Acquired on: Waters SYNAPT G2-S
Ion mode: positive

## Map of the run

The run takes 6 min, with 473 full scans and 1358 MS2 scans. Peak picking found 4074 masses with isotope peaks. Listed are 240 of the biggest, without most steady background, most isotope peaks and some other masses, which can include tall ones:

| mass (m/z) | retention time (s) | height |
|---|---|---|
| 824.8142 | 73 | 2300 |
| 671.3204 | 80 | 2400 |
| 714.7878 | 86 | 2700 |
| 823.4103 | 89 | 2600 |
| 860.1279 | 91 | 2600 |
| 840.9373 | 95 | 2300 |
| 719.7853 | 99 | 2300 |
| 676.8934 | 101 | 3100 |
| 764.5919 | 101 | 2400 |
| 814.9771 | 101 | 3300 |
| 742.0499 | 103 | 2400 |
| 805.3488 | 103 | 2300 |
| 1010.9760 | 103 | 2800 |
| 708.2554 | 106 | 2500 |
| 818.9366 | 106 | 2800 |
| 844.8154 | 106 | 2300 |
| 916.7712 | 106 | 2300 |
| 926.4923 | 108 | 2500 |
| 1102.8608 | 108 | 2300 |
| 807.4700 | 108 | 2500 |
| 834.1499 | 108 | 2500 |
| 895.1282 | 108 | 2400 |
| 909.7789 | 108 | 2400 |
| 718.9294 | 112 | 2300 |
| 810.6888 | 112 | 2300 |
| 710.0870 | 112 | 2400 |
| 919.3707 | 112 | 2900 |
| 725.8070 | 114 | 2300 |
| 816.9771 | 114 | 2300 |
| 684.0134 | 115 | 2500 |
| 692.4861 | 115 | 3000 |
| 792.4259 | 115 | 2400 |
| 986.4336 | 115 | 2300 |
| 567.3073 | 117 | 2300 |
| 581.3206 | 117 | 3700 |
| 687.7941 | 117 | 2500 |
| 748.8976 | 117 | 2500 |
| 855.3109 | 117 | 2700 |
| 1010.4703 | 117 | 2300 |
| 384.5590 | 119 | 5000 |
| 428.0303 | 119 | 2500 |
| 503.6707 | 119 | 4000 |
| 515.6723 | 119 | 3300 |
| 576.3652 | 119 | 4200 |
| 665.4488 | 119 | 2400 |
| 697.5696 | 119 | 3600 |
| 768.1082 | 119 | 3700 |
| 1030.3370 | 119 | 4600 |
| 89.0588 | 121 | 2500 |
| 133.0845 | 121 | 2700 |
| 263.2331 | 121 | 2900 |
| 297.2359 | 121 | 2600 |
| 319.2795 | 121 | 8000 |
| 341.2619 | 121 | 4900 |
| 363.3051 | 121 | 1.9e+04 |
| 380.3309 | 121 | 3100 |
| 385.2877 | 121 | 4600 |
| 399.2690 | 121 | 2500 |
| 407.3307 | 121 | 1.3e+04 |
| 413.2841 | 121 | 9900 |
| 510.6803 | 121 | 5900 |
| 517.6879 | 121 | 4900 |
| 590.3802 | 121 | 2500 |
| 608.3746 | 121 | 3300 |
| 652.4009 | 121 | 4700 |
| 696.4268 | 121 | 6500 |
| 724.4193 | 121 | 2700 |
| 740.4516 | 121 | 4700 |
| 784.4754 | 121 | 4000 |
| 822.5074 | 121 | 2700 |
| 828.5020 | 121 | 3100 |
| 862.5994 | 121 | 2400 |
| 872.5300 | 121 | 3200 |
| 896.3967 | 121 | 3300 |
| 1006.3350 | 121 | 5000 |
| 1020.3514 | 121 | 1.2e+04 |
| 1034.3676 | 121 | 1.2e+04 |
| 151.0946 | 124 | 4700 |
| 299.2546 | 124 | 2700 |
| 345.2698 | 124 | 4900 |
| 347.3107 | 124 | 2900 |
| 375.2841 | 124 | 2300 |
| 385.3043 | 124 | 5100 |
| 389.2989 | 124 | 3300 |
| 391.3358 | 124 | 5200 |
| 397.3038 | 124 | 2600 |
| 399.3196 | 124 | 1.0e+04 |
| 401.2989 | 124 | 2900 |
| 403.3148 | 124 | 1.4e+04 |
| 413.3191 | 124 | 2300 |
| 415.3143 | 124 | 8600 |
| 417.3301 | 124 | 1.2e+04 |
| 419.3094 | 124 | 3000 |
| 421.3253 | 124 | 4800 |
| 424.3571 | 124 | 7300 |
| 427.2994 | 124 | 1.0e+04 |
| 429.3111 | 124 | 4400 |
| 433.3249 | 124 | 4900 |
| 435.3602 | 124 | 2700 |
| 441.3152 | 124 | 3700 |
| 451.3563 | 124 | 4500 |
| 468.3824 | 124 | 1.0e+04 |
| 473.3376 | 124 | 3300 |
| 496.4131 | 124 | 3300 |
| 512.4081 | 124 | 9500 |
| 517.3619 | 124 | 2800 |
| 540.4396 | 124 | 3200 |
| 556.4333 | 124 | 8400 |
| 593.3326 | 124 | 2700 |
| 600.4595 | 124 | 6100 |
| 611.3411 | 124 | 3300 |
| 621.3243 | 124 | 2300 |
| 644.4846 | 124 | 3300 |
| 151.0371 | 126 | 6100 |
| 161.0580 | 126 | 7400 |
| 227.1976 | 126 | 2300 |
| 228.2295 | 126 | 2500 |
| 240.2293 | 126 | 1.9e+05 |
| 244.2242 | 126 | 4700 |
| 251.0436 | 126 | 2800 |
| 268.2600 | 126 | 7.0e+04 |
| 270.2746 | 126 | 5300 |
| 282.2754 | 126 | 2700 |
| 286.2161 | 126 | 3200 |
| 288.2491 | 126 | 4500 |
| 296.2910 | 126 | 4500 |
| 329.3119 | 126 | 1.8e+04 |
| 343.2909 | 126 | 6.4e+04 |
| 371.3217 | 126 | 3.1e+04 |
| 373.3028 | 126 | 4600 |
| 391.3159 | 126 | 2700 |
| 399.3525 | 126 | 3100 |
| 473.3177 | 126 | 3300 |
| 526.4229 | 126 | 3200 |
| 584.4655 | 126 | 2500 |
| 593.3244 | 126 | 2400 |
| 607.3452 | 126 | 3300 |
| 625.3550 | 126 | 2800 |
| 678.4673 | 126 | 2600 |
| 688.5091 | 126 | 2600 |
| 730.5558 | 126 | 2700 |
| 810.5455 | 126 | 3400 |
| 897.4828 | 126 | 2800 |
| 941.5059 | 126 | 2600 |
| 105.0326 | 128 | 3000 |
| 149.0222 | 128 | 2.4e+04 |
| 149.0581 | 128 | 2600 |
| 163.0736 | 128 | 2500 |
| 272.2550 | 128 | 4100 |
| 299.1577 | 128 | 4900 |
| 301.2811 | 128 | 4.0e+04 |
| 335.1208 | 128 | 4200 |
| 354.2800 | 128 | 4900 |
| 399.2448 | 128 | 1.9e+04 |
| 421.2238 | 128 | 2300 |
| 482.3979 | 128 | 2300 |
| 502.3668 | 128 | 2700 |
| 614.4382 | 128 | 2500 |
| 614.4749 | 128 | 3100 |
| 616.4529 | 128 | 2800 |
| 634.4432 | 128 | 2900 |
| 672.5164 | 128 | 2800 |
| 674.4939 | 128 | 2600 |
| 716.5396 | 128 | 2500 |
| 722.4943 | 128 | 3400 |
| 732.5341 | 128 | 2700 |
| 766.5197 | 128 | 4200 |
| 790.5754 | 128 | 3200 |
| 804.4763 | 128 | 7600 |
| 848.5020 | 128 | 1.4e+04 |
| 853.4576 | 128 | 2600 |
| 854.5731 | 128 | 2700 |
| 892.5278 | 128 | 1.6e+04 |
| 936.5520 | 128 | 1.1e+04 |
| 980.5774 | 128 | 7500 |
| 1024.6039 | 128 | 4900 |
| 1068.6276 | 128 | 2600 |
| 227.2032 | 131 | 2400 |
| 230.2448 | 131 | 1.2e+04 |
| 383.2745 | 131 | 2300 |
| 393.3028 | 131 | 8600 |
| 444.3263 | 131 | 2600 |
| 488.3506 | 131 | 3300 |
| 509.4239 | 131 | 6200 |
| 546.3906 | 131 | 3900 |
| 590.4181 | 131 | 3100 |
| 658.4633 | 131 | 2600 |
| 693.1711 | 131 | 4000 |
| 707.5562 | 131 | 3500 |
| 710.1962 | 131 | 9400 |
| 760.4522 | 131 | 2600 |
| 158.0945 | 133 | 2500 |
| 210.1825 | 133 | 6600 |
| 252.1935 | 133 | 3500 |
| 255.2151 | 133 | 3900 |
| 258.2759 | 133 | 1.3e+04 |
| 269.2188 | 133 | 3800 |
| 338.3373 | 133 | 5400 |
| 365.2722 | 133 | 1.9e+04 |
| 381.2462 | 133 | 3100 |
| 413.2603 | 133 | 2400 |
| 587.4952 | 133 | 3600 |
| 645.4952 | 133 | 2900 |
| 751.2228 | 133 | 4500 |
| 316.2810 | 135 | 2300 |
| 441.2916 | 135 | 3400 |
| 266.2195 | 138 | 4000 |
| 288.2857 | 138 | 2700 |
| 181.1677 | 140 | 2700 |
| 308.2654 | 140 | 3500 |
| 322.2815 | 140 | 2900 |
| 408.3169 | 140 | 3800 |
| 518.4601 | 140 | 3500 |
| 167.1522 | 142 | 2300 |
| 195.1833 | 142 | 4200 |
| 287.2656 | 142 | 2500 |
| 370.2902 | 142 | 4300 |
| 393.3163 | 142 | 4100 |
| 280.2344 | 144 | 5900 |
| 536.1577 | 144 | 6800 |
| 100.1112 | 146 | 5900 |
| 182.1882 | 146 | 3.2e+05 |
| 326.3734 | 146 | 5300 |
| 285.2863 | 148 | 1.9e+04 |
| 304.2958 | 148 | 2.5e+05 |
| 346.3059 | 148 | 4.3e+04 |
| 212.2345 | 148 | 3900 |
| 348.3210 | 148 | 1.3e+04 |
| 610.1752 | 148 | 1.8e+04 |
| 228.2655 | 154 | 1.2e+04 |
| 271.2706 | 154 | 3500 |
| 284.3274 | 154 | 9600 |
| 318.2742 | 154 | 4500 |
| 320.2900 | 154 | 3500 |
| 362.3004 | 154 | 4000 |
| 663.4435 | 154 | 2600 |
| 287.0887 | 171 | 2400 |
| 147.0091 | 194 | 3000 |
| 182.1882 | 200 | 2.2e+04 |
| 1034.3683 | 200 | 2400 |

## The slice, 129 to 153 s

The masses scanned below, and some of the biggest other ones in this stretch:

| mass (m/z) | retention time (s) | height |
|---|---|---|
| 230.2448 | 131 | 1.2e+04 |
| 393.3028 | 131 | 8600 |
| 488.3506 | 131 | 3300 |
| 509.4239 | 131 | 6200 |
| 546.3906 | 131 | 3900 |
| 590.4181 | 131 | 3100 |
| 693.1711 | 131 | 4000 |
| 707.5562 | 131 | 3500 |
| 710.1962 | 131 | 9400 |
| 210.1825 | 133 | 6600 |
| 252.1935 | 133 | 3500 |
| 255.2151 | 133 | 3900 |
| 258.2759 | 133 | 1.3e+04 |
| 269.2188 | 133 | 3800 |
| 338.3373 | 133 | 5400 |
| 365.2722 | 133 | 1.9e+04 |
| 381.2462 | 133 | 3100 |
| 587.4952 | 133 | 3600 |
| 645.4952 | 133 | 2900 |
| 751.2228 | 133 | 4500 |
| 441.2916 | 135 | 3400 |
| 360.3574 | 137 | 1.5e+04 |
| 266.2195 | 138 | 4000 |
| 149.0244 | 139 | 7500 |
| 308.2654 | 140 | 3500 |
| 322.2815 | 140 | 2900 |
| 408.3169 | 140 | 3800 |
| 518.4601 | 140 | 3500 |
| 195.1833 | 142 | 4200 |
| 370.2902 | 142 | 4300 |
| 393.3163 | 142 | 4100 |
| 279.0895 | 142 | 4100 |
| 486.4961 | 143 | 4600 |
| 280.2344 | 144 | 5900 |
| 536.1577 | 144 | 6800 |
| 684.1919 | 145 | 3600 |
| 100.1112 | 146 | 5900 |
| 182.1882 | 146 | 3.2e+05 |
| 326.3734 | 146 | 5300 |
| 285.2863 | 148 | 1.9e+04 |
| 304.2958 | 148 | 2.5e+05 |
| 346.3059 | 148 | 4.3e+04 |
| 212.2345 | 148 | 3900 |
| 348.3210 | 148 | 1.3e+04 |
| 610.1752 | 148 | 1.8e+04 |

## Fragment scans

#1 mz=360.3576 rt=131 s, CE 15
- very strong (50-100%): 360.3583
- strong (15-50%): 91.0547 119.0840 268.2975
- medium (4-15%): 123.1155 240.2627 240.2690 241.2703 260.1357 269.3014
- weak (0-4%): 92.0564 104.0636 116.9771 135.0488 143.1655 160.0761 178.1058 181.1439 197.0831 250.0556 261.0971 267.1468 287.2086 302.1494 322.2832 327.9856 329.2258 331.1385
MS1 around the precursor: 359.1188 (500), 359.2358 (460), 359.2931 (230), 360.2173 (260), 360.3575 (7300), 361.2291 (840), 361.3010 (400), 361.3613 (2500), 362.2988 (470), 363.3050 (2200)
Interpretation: Formula candidates: C25H46N+, score 0.22.

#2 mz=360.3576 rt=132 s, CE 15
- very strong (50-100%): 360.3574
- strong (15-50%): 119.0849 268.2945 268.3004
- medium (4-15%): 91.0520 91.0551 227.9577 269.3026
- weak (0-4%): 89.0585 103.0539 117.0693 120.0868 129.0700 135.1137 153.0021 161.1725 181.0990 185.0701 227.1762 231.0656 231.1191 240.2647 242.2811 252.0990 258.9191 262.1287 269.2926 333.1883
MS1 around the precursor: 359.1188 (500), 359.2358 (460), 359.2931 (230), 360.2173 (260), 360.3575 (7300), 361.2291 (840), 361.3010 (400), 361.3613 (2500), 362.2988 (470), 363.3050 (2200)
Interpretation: Losses from the precursor: C3H9NO2 to 269.2926. Low-mass fragments fit 89.0585 C4H9O2+.

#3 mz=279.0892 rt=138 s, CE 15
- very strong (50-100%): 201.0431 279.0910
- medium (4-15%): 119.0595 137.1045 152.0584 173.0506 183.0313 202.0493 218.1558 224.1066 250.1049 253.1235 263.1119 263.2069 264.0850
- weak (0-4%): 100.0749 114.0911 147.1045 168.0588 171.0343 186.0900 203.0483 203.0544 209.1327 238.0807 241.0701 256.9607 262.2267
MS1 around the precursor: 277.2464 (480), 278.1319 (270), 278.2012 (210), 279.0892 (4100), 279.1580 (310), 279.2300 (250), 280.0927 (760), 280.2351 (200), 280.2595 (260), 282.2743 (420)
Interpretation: Tentatively Triphenylphosphine oxide, O=P(c1ccccc1)(c1ccccc1)c1ccccc1 (C18H15OP, [M+H]+). This scan alone may not settle the call.
Ranked candidates for C18H15OP [M+H]+: Triphenylphosphine oxide, O=P(c1ccccc1)(c1ccccc1)c1ccccc1: 0.53; other: 0.47
Peaks: 201.0431 = C12H10OP+; 279.0910 = precursor

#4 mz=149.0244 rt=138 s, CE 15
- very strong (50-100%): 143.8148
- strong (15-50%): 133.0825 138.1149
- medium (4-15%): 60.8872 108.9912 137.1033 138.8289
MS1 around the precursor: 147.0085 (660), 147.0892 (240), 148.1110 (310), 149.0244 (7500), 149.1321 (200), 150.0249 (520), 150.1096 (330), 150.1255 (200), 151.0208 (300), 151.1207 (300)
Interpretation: Best ion formula, uncertain: C8H5O3+. This scan alone may not settle the call. Much of the strong signal is not assigned to this ion.

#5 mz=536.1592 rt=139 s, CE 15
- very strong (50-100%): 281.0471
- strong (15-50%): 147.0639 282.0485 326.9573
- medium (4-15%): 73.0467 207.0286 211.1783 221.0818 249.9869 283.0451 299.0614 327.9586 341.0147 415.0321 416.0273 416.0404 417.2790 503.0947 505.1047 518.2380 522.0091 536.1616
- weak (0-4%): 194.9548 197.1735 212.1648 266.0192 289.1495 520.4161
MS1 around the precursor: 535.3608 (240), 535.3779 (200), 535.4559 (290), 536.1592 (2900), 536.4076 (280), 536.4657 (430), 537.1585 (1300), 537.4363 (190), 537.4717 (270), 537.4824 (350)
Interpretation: Likely siloxane background ion.

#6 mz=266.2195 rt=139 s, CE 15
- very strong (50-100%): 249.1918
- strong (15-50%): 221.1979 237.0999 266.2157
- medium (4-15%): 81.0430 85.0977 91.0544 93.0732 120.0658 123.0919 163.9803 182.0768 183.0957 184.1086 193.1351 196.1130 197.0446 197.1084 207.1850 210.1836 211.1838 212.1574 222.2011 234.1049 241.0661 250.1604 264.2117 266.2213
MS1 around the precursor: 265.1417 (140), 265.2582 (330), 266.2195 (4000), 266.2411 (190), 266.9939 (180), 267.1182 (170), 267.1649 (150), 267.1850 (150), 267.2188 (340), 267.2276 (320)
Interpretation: Losses from the precursor: NH3 to 249.1918, CH3NO to 221.1979.

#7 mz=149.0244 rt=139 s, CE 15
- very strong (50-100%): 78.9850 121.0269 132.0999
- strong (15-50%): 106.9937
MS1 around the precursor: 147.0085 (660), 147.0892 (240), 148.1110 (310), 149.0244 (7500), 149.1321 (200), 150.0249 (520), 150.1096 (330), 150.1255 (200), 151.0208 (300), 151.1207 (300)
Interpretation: Best ion formula, uncertain: C8H5O3+. This scan alone may not settle the call. Much of the strong signal is not assigned to this ion.

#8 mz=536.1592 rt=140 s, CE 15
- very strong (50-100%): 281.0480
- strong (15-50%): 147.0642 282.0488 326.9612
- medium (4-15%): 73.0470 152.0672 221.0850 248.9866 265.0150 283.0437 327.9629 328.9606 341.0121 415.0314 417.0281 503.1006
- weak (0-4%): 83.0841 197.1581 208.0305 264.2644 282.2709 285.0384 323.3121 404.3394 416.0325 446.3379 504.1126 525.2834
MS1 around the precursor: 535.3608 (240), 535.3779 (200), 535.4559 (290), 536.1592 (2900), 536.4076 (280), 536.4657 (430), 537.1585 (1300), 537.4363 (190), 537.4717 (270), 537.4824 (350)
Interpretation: Likely siloxane background ion.

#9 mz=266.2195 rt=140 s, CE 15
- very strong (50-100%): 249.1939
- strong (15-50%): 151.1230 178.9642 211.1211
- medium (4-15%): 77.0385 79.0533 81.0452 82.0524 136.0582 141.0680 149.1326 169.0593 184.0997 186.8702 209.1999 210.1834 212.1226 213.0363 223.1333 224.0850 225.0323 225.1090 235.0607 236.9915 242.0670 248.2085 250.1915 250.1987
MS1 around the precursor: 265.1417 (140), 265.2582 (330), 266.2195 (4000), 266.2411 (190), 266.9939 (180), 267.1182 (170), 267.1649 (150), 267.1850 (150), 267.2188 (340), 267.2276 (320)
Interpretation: Losses from the precursor: NH3 to 249.1939, H2O to 248.2085. Formula candidates: C15H28N3O+, score 0.76. The first would be C15H27N3O as [M+H]+. Assuming C15H28N3O+: fragments: 250.1915 C14H24N3O+, 249.1939 C15H25N2O+, 248.2085 C15H26N3+, 210.1834 C13H24NO+, 209.1999 C13H25N2+, 151.1230 C9H15N2+, 149.1326 C11H17+, 141.0680 C11H9+, 81.0452 C4H5N2+, 79.0533 C6H7+, 77.0385 C6H5+.

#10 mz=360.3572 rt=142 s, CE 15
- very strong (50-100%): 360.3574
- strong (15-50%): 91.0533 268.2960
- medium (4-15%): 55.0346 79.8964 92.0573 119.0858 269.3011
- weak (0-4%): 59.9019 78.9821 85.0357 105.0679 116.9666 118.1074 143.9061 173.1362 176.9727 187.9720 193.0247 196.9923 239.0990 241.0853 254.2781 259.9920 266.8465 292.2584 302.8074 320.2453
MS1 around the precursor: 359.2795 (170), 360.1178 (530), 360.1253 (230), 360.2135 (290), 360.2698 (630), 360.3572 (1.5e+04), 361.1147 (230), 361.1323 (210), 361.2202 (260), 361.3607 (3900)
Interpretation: [M]+ of C25H46N; probably Cetalkonium, CCCCCCCCCCCCCCCC[N+](C)(C)Cc1ccccc1 or a near isomer. This scan alone may not settle the call.
Peaks: 91.0533 = C7H7+; 105.0679 = C8H9+; 119.0858 = C9H11+; 268.2960 = C18H38N+; 360.3574 = precursor

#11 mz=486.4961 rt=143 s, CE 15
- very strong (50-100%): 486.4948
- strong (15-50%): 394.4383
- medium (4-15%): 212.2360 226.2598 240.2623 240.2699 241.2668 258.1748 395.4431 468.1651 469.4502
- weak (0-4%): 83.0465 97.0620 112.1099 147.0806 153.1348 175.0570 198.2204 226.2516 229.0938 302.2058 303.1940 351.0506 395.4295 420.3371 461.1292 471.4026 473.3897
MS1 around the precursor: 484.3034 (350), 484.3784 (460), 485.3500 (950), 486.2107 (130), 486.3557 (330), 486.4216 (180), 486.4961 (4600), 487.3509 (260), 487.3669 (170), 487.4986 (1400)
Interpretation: Losses from the precursor: C3H9NO2 to 395.4295. Low-mass fragments fit 112.1099 C7H14N+.

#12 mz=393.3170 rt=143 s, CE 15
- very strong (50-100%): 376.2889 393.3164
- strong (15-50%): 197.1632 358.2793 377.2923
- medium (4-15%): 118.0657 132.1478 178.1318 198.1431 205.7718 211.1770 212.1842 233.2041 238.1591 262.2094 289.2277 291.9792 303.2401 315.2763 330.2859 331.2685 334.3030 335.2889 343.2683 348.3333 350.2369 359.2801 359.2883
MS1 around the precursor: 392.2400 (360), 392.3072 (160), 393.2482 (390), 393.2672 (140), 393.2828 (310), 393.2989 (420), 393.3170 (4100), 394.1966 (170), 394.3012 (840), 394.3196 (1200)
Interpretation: Losses from the precursor: NH3 to 376.2889, H2O + NH3 to 358.2793. Low-mass fragments fit 132.1478 C6H18N3+.

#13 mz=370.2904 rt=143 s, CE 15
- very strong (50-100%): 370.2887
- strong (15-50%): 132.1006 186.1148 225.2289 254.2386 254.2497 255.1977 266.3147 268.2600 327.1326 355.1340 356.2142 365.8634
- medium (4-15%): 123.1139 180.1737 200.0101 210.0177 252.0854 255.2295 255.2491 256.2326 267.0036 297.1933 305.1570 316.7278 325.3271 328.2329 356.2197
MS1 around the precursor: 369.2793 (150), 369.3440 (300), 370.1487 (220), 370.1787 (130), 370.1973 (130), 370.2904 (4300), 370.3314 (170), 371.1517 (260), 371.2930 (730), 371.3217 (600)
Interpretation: Best ion formula, uncertain: C23H41KN+. Another ion of the same compound would help confirm this. Much of the strong signal is not assigned to this ion.

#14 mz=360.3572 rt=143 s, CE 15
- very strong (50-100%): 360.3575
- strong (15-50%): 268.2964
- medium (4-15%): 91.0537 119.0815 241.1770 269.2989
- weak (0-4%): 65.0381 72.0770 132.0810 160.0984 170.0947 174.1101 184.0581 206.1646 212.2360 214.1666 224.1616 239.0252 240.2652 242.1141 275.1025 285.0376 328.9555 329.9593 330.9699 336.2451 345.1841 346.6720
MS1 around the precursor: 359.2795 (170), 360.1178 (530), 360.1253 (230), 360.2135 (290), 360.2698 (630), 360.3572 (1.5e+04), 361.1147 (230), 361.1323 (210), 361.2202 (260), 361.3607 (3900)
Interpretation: [M]+ of C25H46N; probably Cetalkonium, CCCCCCCCCCCCCCCC[N+](C)(C)Cc1ccccc1 or a near isomer. This scan alone may not settle the call.
Peaks: 65.0381 = C5H5+; 91.0537 = C7H7+; 212.2360 = C14H30N+; 240.2652 = C16H34N+; 268.2964 = C18H38N+; 360.3575 = precursor

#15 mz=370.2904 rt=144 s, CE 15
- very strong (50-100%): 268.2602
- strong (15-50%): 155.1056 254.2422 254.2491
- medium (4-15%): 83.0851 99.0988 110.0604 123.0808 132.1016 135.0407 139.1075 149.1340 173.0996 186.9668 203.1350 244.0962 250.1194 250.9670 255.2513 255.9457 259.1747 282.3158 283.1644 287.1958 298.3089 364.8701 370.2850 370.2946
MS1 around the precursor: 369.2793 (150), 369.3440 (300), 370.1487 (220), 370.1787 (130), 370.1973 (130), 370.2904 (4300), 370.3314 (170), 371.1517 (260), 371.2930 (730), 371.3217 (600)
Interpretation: Best ion formula, uncertain: C23H41KN+. Another ion of the same compound would help confirm this. Much of the strong signal is not assigned to this ion.

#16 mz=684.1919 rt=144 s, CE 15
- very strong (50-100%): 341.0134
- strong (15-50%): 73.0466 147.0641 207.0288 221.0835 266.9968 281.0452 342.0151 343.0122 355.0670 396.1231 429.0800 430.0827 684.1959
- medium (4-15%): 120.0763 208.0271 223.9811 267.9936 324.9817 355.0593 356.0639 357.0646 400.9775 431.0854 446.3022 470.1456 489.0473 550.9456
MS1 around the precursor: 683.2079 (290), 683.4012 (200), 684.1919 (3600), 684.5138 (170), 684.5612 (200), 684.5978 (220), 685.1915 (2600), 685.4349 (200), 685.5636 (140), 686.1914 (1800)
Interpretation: Likely siloxane background ion. This scan alone may not settle the call.

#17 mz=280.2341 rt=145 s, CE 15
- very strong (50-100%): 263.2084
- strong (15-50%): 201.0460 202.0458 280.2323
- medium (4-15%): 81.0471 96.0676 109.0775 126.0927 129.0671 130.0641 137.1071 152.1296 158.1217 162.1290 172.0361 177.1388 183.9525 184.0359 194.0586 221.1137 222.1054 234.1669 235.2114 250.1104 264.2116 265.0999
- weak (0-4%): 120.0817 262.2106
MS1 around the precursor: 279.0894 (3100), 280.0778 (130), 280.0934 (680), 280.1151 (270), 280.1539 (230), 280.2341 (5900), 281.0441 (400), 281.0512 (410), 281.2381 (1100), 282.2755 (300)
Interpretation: Losses from the precursor: NH3 to 263.2084, CH3NO to 235.2114.

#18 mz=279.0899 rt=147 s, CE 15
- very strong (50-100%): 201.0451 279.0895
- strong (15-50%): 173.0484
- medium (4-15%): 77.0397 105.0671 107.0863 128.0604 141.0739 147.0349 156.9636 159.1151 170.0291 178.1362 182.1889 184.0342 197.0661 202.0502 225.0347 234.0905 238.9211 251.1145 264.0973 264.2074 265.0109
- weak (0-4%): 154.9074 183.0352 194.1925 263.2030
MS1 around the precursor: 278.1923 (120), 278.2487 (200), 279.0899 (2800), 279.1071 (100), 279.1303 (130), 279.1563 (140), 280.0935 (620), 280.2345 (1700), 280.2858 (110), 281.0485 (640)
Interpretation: Tentatively Triphenylphosphine oxide, O=P(c1ccccc1)(c1ccccc1)c1ccccc1 (C18H15OP, [M+H]+). Likely class: Benzene and substituted derivatives.
Ranked candidates for C18H15OP [M+H]+: Triphenylphosphine oxide, O=P(c1ccccc1)(c1ccccc1)c1ccccc1: 0.58; other: 0.42
Peaks: 201.0451 = C12H10OP+; 279.0895 = precursor

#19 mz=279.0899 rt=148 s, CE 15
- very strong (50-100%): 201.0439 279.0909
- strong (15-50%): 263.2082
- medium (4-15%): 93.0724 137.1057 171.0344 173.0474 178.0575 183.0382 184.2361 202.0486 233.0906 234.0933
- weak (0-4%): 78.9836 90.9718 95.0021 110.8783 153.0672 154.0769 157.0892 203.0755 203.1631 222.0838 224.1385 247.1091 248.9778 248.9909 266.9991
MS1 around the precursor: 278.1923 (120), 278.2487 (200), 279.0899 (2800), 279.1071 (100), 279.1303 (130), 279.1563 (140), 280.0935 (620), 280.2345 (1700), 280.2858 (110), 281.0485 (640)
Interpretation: Tentatively Triphenylphosphine oxide, O=P(c1ccccc1)(c1ccccc1)c1ccccc1 (C18H15OP, [M+H]+). Likely class: Benzene and substituted derivatives.
Ranked candidates for C18H15OP [M+H]+: Triphenylphosphine oxide, O=P(c1ccccc1)(c1ccccc1)c1ccccc1: 0.58; other: 0.42
Peaks: 201.0439 = C12H10OP+; 279.0909 = precursor

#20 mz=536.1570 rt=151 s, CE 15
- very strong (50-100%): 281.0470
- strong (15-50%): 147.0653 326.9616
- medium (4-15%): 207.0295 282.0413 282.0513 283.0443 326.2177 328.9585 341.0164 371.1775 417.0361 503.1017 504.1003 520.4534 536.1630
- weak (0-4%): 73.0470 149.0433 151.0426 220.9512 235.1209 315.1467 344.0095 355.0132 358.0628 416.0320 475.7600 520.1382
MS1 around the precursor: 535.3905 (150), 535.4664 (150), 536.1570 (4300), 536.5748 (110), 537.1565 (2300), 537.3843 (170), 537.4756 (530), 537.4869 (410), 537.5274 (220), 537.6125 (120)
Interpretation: Likely siloxane background ion. This scan alone may not settle the call.

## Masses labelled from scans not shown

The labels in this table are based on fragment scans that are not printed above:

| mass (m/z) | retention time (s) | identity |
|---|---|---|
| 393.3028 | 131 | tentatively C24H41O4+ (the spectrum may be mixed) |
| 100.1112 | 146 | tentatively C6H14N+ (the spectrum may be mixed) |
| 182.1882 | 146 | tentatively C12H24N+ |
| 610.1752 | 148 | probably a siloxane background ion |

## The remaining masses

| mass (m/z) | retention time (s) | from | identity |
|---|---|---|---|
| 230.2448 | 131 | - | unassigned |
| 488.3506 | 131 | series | likely an ethoxylated polymer, in a series with steps of C2H4O |
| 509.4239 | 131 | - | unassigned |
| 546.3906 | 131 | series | likely an ethoxylated polymer, in a series with steps of C2H4O |
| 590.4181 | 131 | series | likely an ethoxylated polymer, in a series with steps of C2H4O |
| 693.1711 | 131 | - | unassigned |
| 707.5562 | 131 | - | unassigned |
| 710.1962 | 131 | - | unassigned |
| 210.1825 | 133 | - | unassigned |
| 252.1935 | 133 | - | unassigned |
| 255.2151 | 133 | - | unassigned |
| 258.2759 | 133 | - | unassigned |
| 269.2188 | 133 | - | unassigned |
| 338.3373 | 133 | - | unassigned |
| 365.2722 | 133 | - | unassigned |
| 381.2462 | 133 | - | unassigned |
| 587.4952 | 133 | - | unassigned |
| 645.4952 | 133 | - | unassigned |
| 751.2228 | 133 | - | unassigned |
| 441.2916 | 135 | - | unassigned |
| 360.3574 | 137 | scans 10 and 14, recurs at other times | likely Cetalkonium or an isomer, C25H46N [M]+, usually a lab contaminant (perhaps background, or a peak's tail) |
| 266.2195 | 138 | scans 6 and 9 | unassigned |
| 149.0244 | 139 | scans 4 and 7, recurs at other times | tentatively C8H5O3+ (the spectrum may be mixed) (perhaps background, or a peak's tail) |
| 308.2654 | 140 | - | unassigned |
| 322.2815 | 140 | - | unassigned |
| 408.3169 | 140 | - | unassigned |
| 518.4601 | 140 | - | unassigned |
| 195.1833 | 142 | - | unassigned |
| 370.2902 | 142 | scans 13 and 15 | tentatively C23H41KN+ (the spectrum may be mixed) |
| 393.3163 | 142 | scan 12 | unassigned |
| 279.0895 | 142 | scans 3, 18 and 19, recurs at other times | tentatively Triphenylphosphine oxide, C18H15OP [M+H]+, usually a lab contaminant (perhaps background, or a peak's tail) |
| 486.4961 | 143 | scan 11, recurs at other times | unassigned (perhaps background, or a peak's tail) |
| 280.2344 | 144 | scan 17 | unassigned |
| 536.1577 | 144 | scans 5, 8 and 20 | probably a siloxane background ion |
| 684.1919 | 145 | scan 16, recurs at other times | probably a siloxane background ion (perhaps background, or a peak's tail) |
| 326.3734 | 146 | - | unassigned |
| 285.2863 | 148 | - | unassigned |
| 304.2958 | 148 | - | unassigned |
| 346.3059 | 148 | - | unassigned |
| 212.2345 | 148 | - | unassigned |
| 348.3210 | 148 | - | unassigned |